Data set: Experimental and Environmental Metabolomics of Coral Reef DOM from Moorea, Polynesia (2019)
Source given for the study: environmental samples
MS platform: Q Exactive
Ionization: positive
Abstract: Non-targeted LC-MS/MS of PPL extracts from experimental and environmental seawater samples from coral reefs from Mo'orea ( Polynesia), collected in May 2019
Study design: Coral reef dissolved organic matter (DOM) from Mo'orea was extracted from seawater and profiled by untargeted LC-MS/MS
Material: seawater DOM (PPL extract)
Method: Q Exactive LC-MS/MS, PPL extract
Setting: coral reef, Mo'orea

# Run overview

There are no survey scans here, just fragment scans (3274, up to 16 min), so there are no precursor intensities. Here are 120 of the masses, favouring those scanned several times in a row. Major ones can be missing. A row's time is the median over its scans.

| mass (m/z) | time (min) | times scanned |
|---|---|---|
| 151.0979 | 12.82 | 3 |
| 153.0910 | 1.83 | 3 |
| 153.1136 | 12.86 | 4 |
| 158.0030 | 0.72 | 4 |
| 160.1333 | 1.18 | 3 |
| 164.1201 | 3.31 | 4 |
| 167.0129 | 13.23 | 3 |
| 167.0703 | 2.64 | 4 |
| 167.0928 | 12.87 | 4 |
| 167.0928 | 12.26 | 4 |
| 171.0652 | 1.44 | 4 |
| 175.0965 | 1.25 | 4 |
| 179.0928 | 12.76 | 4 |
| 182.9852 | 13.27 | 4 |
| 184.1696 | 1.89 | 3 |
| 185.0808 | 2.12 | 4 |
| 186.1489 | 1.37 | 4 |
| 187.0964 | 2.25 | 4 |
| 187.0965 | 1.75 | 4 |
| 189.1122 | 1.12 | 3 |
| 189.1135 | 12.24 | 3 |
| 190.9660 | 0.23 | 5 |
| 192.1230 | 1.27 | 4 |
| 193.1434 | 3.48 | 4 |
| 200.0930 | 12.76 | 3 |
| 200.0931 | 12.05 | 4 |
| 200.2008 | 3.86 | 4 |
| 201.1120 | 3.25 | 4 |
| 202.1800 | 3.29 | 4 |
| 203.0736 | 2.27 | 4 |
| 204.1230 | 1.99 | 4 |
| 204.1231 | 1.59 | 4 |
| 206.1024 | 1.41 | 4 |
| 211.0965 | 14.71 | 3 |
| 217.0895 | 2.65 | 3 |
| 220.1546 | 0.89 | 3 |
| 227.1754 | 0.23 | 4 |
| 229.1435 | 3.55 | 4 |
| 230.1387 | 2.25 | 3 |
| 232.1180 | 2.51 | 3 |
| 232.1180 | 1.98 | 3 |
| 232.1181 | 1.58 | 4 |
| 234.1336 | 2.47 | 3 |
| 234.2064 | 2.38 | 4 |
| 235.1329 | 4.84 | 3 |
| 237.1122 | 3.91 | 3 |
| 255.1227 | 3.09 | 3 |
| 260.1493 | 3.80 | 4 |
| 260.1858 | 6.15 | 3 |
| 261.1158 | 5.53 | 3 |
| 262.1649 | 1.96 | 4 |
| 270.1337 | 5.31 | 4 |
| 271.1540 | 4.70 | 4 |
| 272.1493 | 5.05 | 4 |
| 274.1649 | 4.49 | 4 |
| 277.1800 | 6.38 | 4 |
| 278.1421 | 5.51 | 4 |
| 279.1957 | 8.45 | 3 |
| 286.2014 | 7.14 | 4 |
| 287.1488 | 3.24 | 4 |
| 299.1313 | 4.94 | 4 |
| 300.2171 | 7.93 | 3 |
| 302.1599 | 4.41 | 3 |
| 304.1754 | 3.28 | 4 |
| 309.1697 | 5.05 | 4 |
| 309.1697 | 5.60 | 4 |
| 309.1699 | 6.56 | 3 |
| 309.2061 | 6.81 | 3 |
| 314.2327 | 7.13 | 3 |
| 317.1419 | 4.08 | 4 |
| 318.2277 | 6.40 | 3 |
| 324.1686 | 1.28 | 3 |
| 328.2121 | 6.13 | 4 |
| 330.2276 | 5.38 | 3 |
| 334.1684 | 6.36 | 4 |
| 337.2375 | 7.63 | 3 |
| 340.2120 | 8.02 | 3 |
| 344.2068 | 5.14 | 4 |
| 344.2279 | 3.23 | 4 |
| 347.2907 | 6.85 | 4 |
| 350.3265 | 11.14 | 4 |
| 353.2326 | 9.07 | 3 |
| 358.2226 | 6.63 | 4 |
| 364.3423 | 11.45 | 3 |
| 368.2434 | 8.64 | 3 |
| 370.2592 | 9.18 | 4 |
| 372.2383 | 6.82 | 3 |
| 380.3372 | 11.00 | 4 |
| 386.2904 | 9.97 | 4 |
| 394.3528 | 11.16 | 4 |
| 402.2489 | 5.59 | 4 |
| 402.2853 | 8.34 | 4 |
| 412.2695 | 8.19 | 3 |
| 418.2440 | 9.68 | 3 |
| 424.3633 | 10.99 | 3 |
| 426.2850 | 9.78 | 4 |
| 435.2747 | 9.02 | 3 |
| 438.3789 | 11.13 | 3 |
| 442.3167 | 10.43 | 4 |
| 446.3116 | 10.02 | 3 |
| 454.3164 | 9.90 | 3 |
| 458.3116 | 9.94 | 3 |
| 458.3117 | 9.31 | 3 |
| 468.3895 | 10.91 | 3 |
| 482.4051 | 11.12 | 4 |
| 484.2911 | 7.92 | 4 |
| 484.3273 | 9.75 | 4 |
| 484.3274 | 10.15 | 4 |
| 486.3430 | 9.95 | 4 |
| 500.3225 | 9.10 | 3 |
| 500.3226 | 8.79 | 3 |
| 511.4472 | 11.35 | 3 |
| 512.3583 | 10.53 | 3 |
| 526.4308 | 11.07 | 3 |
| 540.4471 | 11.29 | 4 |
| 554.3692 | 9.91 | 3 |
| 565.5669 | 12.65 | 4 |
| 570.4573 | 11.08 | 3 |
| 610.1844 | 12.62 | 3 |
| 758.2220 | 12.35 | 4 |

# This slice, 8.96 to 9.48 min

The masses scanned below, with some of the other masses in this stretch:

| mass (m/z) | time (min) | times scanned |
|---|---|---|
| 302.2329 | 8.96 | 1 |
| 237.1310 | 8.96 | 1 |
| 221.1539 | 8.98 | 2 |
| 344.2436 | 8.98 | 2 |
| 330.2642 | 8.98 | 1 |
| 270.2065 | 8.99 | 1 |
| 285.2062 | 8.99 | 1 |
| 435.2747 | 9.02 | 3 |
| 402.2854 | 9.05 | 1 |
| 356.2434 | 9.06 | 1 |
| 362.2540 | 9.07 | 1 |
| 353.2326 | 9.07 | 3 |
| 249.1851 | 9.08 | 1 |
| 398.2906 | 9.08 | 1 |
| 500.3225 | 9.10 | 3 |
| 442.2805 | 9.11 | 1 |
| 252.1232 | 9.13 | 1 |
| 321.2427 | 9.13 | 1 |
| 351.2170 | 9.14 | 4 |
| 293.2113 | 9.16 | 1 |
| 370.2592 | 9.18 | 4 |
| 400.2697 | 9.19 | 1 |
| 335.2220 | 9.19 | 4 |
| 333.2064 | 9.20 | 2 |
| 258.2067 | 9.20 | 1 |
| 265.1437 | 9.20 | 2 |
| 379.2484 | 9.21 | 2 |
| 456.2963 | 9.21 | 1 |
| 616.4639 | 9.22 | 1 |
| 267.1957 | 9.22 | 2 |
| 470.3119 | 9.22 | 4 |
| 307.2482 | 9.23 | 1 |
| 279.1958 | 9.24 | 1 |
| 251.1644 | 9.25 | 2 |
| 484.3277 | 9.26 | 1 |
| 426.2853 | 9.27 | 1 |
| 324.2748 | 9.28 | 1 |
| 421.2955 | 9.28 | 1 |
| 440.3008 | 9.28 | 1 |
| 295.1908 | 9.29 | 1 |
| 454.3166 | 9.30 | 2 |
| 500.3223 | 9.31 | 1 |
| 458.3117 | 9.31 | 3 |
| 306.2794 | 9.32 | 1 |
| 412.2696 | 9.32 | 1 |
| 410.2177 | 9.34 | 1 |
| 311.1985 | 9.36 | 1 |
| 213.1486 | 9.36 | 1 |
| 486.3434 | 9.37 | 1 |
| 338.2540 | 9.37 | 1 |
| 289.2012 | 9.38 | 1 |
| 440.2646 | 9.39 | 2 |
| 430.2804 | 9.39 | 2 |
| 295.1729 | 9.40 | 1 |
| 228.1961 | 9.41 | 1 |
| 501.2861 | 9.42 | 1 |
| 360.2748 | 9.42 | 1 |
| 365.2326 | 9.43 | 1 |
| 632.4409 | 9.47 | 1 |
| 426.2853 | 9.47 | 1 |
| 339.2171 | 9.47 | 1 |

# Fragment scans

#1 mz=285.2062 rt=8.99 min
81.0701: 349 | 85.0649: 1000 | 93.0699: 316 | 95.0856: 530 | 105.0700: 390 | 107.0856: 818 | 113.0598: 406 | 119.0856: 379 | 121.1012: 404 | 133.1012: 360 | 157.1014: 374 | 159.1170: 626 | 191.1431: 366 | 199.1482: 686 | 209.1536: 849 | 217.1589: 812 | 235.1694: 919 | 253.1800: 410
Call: Ion C16H29O4+, likely [M+H]+ of C16H28O4; structure open.
Fragment ions:
  81.0701: C6H9+
  85.0649: C5H9O+
  93.0699: C7H9+
  95.0856: C7H11+
  105.0700: C8H9+
  107.0856: C8H11+
  113.0598: C6H9O2+
  119.0856: C9H11+
  191.1431: C13H19O+
  199.1482: C15H19+
  209.1536: C13H21O2+ loss of C3H8O2
  217.1589: C15H21O+
  235.1694: C15H23O2+
  253.1800: C15H25O3+ loss of CH4O

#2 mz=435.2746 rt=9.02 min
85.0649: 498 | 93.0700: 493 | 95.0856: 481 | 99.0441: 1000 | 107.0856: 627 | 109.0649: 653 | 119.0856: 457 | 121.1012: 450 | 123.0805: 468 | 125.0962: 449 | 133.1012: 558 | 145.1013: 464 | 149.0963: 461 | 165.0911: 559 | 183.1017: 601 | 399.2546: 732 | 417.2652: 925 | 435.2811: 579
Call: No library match. No formula scored well. Neutral losses: H2O to 417.2652, 2 H2O to 399.2546. Fragments with one fitting formula: 119.0856 C9H11+, 109.0649 C7H9O+, 107.0856 C8H11+, 99.0441 C5H7O2+, 95.0856 C7H11+, 93.0700 C7H9+, 85.0649 C5H9O+.

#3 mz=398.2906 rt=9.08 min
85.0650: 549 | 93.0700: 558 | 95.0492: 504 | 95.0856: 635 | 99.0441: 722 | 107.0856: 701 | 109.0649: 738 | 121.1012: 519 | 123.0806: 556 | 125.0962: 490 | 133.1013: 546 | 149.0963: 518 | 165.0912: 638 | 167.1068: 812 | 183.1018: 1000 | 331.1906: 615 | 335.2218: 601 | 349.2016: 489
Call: Ion C22H40NO5+, likely [M+NH4]+ of C22H36O5; structure open.
Fragment ions:
  85.0650: C5H9O+
  93.0700: C7H9+
  95.0492: C6H7O+
  95.0856: C7H11+
  99.0441: C5H7O2+
  107.0856: C8H11+
  109.0649: C7H9O+
  183.1018: C10H15O3+
  335.2218: C20H31O4+

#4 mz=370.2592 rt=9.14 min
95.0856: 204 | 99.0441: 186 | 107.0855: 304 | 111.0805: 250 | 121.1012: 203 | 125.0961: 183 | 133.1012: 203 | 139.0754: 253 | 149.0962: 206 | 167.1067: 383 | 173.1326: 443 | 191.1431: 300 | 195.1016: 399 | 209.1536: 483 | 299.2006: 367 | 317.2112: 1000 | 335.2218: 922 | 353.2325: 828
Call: Ion C20H36NO5+, likely [M+NH4]+ of C20H32O5; structure open.
Fragment ions:
  95.0856: C7H11+
  99.0441: C5H7O2+
  107.0855: C8H11+
  111.0805: C7H11O+
  139.0754: C8H11O2+
  173.1326: C13H17+
  191.1431: C13H19O+
  195.1016: C11H15O3+
  209.1536: C13H21O2+
  299.2006: C20H27O2+
  317.2112: C20H29O3+ loss of 2 H2O + NH3
  335.2218: C20H31O4+ loss of H2O + NH3
  353.2325: C20H33O5+ loss of NH3

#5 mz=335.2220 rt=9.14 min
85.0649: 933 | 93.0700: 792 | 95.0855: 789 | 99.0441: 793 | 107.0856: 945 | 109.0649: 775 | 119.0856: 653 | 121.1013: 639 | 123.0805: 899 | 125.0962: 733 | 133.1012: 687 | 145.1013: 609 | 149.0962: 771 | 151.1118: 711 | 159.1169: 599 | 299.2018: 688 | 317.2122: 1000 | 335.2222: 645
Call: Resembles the [M+H-2H2O]+ spectrum of FA 18:2;O3 (m/z 293.2111); the precursor differs by +C2H2O. Ion formula C20H31O4+. The link is tentative.
Fragment ions:
  93.0700: C7H9+
  95.0855: C7H11+
  107.0856: C8H11+
  109.0649: C7H9O+
  119.0856: C9H11+
  317.2122: C20H29O3+ loss of H2O
  335.2222: precursor

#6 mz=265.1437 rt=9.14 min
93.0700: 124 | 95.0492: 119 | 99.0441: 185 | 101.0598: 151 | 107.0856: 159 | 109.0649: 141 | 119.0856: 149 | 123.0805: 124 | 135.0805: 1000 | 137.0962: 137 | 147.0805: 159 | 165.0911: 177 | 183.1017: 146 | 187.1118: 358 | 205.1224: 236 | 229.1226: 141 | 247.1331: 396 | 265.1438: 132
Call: Composition C15H21O4+; not identified further.
Fragment ions:
  93.0700: C7H9+
  95.0492: C6H7O+
  99.0441: C5H7O2+
  101.0598: C5H9O2+
  107.0856: C8H11+
  109.0649: C7H9O+
  119.0856: C9H11+
  147.0805: C10H11O+
  183.1017: C10H15O3+ loss of C5H6O
  187.1118: C13H15O+ loss of C2H6O3
  205.1224: C13H17O2+ loss of C2H4O2
  229.1226: C15H17O2+ loss of 2 H2O
  247.1331: C15H19O3+ loss of H2O
  265.1438: precursor

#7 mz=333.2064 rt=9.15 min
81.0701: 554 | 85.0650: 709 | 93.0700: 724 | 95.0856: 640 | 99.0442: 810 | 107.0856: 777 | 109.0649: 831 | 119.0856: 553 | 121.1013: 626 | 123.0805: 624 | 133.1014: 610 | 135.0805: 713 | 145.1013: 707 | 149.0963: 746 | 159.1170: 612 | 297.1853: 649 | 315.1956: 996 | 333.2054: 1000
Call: Composition C20H29O4+; not identified further.
Fragment ions:
  81.0701: C6H9+
  85.0650: C5H9O+
  93.0700: C7H9+
  95.0856: C7H11+
  99.0442: C5H7O2+
  107.0856: C8H11+
  109.0649: C7H9O+
  119.0856: C9H11+
  297.1853: C20H25O2+ loss of 2 H2O
  315.1956: C20H27O3+ loss of H2O
  333.2054: precursor

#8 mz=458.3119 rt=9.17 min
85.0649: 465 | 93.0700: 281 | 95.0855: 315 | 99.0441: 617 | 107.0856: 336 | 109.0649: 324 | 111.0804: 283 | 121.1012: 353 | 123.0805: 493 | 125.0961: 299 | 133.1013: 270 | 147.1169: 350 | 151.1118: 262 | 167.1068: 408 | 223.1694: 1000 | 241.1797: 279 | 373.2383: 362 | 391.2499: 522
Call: Ion C24H44NO7+, likely [M+NH4]+ of C24H40O7; structure open.
Fragment ions:
  85.0649: C5H9O+
  93.0700: C7H9+
  95.0855: C7H11+
  99.0441: C5H7O2+
  107.0856: C8H11+
  109.0649: C7H9O+
  111.0804: C7H11O+
  223.1694: C14H23O2+
  241.1797: C14H25O3+
  373.2383: C23H33O4+

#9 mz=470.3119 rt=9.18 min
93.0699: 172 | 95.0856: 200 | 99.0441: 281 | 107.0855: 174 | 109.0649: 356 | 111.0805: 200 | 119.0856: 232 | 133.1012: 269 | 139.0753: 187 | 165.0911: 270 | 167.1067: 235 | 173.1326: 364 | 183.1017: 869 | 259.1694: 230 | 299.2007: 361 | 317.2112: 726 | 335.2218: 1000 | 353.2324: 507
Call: Ion C25H44NO7+, likely [M+NH4]+ of C25H40O7; structure open.
Fragment ions:
  93.0699: C7H9+
  95.0856: C7H11+
  99.0441: C5H7O2+
  107.0855: C8H11+
  109.0649: C7H9O+
  111.0805: C7H11O+
  119.0856: C9H11+
  139.0753: C8H11O2+
  173.1326: C13H17+
  183.1017: C10H15O3+
  335.2218: C20H31O4+
  353.2324: C20H33O5+

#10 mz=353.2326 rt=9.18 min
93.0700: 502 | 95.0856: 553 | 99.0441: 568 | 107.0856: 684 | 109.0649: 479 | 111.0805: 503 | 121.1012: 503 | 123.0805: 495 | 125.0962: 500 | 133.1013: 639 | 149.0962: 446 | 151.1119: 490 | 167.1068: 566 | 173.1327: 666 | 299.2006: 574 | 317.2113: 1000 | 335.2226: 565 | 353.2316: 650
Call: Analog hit: FA 18:2;O3 | [M+H-H2O]+ | delta +42.0106 | +C2H2O. That gives C20H33O5+. The scaffold is a hypothesis.
Fragment ions:
  93.0700: C7H9+
  95.0856: C7H11+
  107.0856: C8H11+
  109.0649: C7H9O+
  111.0805: C7H11O+
  173.1327: C13H17+
  299.2006: C20H27O2+ loss of 3 H2O
  317.2113: C20H29O3+ loss of 2 H2O
  335.2226: C20H31O4+ loss of H2O
  353.2316: precursor

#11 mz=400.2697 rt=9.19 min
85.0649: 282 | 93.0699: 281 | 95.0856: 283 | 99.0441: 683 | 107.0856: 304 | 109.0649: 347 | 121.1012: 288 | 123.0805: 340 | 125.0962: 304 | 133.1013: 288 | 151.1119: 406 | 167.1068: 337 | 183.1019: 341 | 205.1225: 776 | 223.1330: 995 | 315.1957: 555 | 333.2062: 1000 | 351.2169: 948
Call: Ion C21H38NO6+, likely [M+NH4]+ of C21H34O6; structure open.
Fragment ions:
  85.0649: C5H9O+
  93.0699: C7H9+
  95.0856: C7H11+
  99.0441: C5H7O2+
  107.0856: C8H11+
  109.0649: C7H9O+
  183.1019: C10H15O3+
  205.1225: C13H17O2+
  223.1330: C13H19O3+
  315.1957: C20H27O3+
  333.2062: C20H29O4+
  351.2169: C20H31O5+

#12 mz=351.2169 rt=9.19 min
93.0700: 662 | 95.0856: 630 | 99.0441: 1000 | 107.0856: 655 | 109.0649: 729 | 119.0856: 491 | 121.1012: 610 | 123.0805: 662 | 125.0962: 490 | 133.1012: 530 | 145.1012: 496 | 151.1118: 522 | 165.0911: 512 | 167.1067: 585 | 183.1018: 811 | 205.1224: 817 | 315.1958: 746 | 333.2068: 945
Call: Composition C20H31O5+; not identified further.
Fragment ions:
  93.0700: C7H9+
  95.0856: C7H11+
  99.0441: C5H7O2+
  107.0856: C8H11+
  109.0649: C7H9O+
  119.0856: C9H11+
  183.1018: C10H15O3+
  205.1224: C13H17O2+
  315.1958: C20H27O3+ loss of 2 H2O
  333.2068: C20H29O4+ loss of H2O

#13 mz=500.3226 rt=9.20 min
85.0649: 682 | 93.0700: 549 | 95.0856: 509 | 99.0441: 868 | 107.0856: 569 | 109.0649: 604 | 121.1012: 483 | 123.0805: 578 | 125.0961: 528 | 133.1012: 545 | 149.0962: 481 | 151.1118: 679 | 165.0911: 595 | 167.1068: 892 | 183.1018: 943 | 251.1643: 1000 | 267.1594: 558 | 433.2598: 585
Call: Ion C26H46NO8+, likely [M+NH4]+ of C26H42O8; structure open.
Fragment ions:
  85.0649: C5H9O+
  93.0700: C7H9+
  95.0856: C7H11+
  99.0441: C5H7O2+
  107.0856: C8H11+
  109.0649: C7H9O+
  183.1018: C10H15O3+
  251.1643: C15H23O3+
  267.1594: C15H23O4+
  433.2598: C25H37O6+

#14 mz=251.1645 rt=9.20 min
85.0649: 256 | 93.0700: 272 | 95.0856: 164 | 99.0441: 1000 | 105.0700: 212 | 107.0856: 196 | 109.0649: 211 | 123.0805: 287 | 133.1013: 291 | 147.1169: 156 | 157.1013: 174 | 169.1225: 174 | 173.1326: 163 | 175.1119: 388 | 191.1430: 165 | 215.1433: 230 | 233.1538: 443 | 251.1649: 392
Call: Composition C15H23O3+; not identified further.
Fragment ions:
  85.0649: C5H9O+
  93.0700: C7H9+
  95.0856: C7H11+
  99.0441: C5H7O2+
  105.0700: C8H9+
  107.0856: C8H11+
  109.0649: C7H9O+
  157.1013: C12H13+
  169.1225: C10H17O2+ loss of C5H6O
  173.1326: C13H17+ loss of C2H6O3
  175.1119: C12H15O+ loss of C3H8O2
  191.1430: C13H19O+ loss of C2H4O2
  215.1433: C15H19O+ loss of 2 H2O
  233.1538: C15H21O2+ loss of H2O
  251.1649: precursor

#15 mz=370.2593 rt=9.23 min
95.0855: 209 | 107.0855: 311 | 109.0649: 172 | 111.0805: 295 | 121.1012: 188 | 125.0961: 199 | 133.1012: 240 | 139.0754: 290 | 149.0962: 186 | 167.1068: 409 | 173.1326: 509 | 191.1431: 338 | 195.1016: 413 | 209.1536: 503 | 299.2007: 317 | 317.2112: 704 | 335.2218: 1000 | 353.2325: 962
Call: Ion C20H36NO5+, likely [M+NH4]+ of C20H32O5; structure open.
Fragment ions:
  95.0855: C7H11+
  107.0855: C8H11+
  109.0649: C7H9O+
  111.0805: C7H11O+
  139.0754: C8H11O2+
  173.1326: C13H17+
  191.1431: C13H19O+
  195.1016: C11H15O3+
  209.1536: C13H21O2+
  299.2007: C20H27O2+
  317.2112: C20H29O3+ loss of 2 H2O + NH3
  335.2218: C20H31O4+ loss of H2O + NH3
  353.2325: C20H33O5+ loss of NH3

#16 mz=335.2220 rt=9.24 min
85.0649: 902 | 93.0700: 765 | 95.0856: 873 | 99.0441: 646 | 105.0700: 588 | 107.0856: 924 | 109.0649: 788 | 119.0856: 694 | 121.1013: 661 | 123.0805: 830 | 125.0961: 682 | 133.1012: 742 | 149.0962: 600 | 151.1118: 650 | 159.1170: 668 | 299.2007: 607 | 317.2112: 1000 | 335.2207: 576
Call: Composition C20H31O4+; not identified further.
Fragment ions:
  85.0649: C5H9O+
  93.0700: C7H9+
  95.0856: C7H11+
  99.0441: C5H7O2+
  105.0700: C8H9+
  107.0856: C8H11+
  109.0649: C7H9O+
  119.0856: C9H11+
  299.2007: C20H27O2+ loss of 2 H2O
  317.2112: C20H29O3+ loss of H2O
  335.2207: precursor

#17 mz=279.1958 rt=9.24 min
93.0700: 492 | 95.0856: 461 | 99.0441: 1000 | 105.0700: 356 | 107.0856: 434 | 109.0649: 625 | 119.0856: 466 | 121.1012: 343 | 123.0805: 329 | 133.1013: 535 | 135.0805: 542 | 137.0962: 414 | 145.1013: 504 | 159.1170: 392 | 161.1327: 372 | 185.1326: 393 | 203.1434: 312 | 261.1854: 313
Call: Composition C17H27O3+; not identified further.
Fragment ions:
  93.0700: C7H9+
  95.0856: C7H11+
  99.0441: C5H7O2+
  105.0700: C8H9+
  107.0856: C8H11+
  109.0649: C7H9O+
  119.0856: C9H11+
  161.1327: C12H17+
  185.1326: C14H17+
  203.1434: C14H19O+ loss of C3H8O2
  261.1854: C17H25O2+ loss of H2O

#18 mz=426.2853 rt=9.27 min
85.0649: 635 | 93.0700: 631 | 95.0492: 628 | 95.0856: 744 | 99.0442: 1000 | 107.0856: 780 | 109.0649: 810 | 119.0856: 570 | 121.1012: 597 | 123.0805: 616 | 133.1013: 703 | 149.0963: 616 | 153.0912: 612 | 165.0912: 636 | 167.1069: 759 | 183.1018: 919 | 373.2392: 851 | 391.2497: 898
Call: Ion C23H40NO6+, likely [M+NH4]+ of C23H36O6; structure open.
Fragment ions:
  85.0649: C5H9O+
  93.0700: C7H9+
  95.0492: C6H7O+
  95.0856: C7H11+
  99.0442: C5H7O2+
  107.0856: C8H11+
  109.0649: C7H9O+
  119.0856: C9H11+
  183.1018: C10H15O3+

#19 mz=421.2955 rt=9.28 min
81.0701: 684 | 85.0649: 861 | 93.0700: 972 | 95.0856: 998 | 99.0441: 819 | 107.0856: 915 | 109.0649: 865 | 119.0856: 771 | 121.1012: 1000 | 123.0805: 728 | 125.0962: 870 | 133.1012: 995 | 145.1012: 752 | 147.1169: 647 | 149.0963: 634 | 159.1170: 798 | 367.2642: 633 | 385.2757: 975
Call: Composition C25H41O5+; not identified further.
Fragment ions:
  81.0701: C6H9+
  85.0649: C5H9O+
  93.0700: C7H9+
  95.0856: C7H11+
  99.0441: C5H7O2+
  107.0856: C8H11+
  109.0649: C7H9O+
  119.0856: C9H11+
  367.2642: C25H35O2+ loss of 3 H2O

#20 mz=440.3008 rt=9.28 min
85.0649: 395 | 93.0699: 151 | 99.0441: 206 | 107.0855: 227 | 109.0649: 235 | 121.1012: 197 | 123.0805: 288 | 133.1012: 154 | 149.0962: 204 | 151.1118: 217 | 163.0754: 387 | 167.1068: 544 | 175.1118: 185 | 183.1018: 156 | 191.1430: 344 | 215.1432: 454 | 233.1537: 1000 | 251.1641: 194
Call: Composition C24H42NO6+; not identified further.
Fragment ions:
  85.0649: C5H9O+
  93.0699: C7H9+
  99.0441: C5H7O2+
  107.0855: C8H11+
  109.0649: C7H9O+
  163.0754: C10H11O2+
  175.1118: C12H15O+
  183.1018: C10H15O3+
  191.1430: C13H19O+
  215.1432: C15H19O+
  233.1537: C15H21O2+
  251.1641: C15H23O3+

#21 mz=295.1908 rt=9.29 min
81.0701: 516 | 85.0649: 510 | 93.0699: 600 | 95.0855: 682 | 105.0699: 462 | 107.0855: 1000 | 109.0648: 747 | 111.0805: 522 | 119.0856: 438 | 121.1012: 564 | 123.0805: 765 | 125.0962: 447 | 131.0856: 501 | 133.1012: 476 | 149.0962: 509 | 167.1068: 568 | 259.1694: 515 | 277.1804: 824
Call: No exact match. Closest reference: 8-[3-oxo-2-[(E)-pent-2-enyl]cyclopenten-1-yl]octanoic acid, CCC=CCC1=C(CCCCCCCC(=O)O)CCC1=O ([M+H]+ 293.2111), shifted by +1.9793 (+O -CH2). That gives C17H26O4 ([M+H]+). Treat the relationship as a lead only.
Fragment ions:
  81.0701: C6H9+
  93.0699: C7H9+
  95.0855: C7H11+
  105.0699: C8H9+
  107.0855: C8H11+
  109.0648: C7H9O+
  111.0805: C7H11O+
  119.0856: C9H11+
  259.1694: C17H23O2+ loss of 2 H2O
  277.1804: C17H25O3+ loss of H2O

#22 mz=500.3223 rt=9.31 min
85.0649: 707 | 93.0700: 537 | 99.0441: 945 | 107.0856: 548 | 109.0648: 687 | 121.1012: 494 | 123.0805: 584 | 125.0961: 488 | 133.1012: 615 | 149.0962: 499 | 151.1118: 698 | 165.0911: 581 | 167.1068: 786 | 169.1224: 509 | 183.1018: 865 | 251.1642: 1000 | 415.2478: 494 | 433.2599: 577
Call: Ion C26H46NO8+, likely [M+NH4]+ of C26H42O8; structure open.
Fragment ions:
  85.0649: C5H9O+
  93.0700: C7H9+
  99.0441: C5H7O2+
  107.0856: C8H11+
  109.0648: C7H9O+
  169.1224: C10H17O2+
  183.1018: C10H15O3+
  251.1642: C15H23O3+
  415.2478: C25H35O5+
  433.2599: C25H37O6+

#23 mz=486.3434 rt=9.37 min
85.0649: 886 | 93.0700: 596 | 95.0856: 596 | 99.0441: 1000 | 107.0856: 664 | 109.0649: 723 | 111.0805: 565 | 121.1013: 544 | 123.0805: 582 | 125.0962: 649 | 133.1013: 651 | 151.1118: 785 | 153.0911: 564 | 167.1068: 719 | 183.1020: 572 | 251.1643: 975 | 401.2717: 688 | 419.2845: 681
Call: Ion C26H48NO7+, likely [M+NH4]+ of C26H44O7; structure open.
Fragment ions:
  85.0649: C5H9O+
  93.0700: C7H9+
  95.0856: C7H11+
  99.0441: C5H7O2+
  107.0856: C8H11+
  109.0649: C7H9O+
  111.0805: C7H11O+
  183.1020: C10H15O3+
  251.1643: C15H23O3+

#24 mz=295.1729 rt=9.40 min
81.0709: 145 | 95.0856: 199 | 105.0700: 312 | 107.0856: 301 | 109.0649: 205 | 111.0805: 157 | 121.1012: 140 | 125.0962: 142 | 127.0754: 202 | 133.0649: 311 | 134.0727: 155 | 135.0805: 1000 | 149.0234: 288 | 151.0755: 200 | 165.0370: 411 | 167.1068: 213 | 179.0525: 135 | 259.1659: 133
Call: Composition C17H27O2S+; not identified further.
Fragment ions:
  95.0856: C7H11+
  105.0700: C8H9+
  107.0856: C8H11+
  109.0649: C7H9O+
  111.0805: C7H11O+
  133.0649: C9H9O+
  134.0727: C9H10O+•
  151.0755: C9H11O2+
  165.0370: C9H9OS+
  179.0525: C10H11OS+

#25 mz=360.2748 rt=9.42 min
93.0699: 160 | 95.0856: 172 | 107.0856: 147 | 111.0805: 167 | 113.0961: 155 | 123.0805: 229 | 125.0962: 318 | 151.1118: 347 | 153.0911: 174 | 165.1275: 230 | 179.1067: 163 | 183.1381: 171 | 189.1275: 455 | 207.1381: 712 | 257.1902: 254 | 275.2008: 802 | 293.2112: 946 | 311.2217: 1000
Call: Ion C19H38NO5+, likely [M+NH4]+ of C19H34O5; structure open.
Fragment ions:
  93.0699: C7H9+
  95.0856: C7H11+
  107.0856: C8H11+
  111.0805: C7H11O+
  113.0961: C7H13O+
  165.1275: C11H17O+
  179.1067: C11H15O2+
  183.1381: C11H19O2+
  189.1275: C13H17O+
  257.1902: C18H25O+
  275.2008: C18H27O2+
  293.2112: C18H29O3+
  311.2217: C18H31O4+

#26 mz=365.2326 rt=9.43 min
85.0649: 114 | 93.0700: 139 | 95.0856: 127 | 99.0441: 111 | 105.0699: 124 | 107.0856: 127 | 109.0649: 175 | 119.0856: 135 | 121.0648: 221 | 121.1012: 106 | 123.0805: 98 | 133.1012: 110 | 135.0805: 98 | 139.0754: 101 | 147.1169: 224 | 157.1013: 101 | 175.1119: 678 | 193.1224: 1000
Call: Ion C21H33O5+, likely [M+H]+ of C21H32O5; structure open.
Fragment ions:
  85.0649: C5H9O+
  93.0700: C7H9+
  95.0856: C7H11+
  99.0441: C5H7O2+
  105.0699: C8H9+
  107.0856: C8H11+
  109.0649: C7H9O+
  119.0856: C9H11+
  139.0754: C8H11O2+
  157.1013: C12H13+
  175.1119: C12H15O+
  193.1224: C12H17O2+
Chance of each structure for C21H32O5 [M+H]+:
  Pteridic acid A, CCC1C=CC2(OC1C)OC(C(C)C=CC=CC(=O)O)C(C)C(O)C2C, p=10%
  CC1CC2CC3(C)OC3C3(C)OOC(C)(C)C3=CCC3(C)CCC1(O2)O3, p=4%
  other, p=86%

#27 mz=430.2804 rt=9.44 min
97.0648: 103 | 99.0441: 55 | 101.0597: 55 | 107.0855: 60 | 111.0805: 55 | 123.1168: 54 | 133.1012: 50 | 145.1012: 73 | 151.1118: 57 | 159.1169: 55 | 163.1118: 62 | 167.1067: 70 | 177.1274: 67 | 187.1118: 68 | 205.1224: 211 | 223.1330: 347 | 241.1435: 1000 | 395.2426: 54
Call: Ion C22H40NO7+, likely [M+NH4]+ of C22H36O7; structure open.
Fragment ions:
  97.0648: C6H9O+
  99.0441: C5H7O2+
  101.0597: C5H9O2+
  107.0855: C8H11+
  111.0805: C7H11O+
  123.1168: C9H15+
  163.1118: C11H15O+
  177.1274: C12H17O+
  187.1118: C13H15O+
  205.1224: C13H17O2+
  223.1330: C13H19O3+
  241.1435: C13H21O4+
  395.2426: C22H35O6+ loss of H2O + NH3

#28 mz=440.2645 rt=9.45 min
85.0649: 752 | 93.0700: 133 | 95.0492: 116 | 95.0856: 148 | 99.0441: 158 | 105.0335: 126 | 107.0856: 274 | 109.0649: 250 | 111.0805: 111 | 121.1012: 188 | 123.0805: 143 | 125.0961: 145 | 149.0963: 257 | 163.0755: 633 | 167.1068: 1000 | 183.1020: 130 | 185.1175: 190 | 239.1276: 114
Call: Composition C23H38NO7+; not identified further.
Fragment ions:
  85.0649: C5H9O+
  93.0700: C7H9+
  95.0492: C6H7O+
  95.0856: C7H11+
  99.0441: C5H7O2+
  105.0335: C7H5O+
  107.0856: C8H11+
  109.0649: C7H9O+
  111.0805: C7H11O+
  163.0755: C10H11O2+
  183.1020: C10H15O3+
  185.1175: C10H17O3+
  239.1276: C13H19O4+

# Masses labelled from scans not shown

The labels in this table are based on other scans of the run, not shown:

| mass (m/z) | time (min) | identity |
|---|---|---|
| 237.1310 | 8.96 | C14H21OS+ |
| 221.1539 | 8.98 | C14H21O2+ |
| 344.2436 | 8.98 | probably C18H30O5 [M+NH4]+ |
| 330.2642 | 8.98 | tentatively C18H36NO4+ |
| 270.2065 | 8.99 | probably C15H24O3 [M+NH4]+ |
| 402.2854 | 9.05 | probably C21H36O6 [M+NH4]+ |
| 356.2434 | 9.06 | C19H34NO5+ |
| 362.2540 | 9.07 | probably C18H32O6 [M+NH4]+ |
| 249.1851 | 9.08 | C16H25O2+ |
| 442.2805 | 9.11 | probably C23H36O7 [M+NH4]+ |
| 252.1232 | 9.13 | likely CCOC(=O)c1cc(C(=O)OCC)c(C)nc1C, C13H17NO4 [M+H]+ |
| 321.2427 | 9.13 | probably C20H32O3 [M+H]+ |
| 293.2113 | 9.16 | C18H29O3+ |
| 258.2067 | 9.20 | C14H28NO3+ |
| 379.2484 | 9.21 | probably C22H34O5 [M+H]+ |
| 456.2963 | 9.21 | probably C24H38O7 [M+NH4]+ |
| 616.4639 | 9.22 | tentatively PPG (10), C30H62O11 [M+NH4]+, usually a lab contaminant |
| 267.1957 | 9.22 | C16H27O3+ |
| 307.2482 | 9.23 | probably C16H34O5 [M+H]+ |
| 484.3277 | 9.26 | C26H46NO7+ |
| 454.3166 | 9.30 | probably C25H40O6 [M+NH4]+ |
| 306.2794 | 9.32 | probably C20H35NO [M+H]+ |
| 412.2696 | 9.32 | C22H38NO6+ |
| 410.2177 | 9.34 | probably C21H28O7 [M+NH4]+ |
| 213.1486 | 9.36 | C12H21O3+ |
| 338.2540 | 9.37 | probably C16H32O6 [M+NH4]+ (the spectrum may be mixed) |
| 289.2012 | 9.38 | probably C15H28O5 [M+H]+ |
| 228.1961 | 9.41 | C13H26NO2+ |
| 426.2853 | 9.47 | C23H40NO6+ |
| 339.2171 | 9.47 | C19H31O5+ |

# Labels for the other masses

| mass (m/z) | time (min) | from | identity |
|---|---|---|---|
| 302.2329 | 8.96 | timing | probably [M+NH4]+ of the molecule that gives 285.2062 (C16H28O4) |
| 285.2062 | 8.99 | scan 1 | probably C16H28O4 [M+H]+ |
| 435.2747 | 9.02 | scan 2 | unlabelled |
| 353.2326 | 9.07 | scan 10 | C20H33O5+ |
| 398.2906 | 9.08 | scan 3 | probably C22H36O5 [M+NH4]+ |
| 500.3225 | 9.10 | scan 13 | probably C26H42O8 [M+NH4]+ |
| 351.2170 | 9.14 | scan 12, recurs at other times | C20H31O5+ (perhaps background, or a peak's tail) |
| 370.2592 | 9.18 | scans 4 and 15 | probably C20H32O5 [M+NH4]+ |
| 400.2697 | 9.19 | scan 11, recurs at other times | probably C21H34O6 [M+NH4]+ (perhaps background, or a peak's tail) |
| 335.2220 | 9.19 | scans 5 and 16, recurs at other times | C20H31O4+ (perhaps background, or a peak's tail) |
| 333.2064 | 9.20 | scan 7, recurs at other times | C20H29O4+ (perhaps background, or a peak's tail) |
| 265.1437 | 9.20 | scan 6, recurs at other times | C15H21O4+ (perhaps background, or a peak's tail) |
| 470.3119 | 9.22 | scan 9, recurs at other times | probably C25H40O7 [M+NH4]+ (perhaps background, or a peak's tail) |
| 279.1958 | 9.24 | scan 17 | C17H27O3+ |
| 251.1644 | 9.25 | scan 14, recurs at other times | C15H23O3+ (perhaps background, or a peak's tail) |
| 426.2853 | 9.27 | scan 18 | probably C23H36O6 [M+NH4]+ |
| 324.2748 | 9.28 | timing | probably [M+NH4]+ of the molecule that gives 307.2482 (C16H34O5) |
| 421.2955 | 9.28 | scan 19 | C25H41O5+ |
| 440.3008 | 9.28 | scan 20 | C24H42NO6+ |
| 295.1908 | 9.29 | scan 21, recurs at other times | probably C17H26O4 [M+H]+ (perhaps background, or a peak's tail) |
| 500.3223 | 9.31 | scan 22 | probably C26H42O8 [M+NH4]+ |
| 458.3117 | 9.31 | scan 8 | probably C24H40O7 [M+NH4]+ |
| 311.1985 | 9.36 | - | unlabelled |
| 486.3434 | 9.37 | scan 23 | probably C26H44O7 [M+NH4]+ |
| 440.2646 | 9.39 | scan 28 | C23H38NO7+ |
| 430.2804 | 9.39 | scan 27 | probably C22H36O7 [M+NH4]+ |
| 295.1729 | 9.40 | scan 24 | C17H27O2S+ |
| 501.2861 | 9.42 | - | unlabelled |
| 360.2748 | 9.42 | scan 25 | probably C19H34O5 [M+NH4]+ |
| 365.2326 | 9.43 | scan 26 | probably C21H32O5 [M+H]+ |
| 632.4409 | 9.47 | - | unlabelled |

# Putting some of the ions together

- At 8.99 min, 2 masses probably come from one molecule, C16H28O4: 285.2062 [M+H]+ and 302.2329 [M+NH4]+.
- At 9.23 min, 2 masses probably come from one molecule, C16H34O5: 307.2482 [M+H]+ and 324.2748 [M+NH4]+.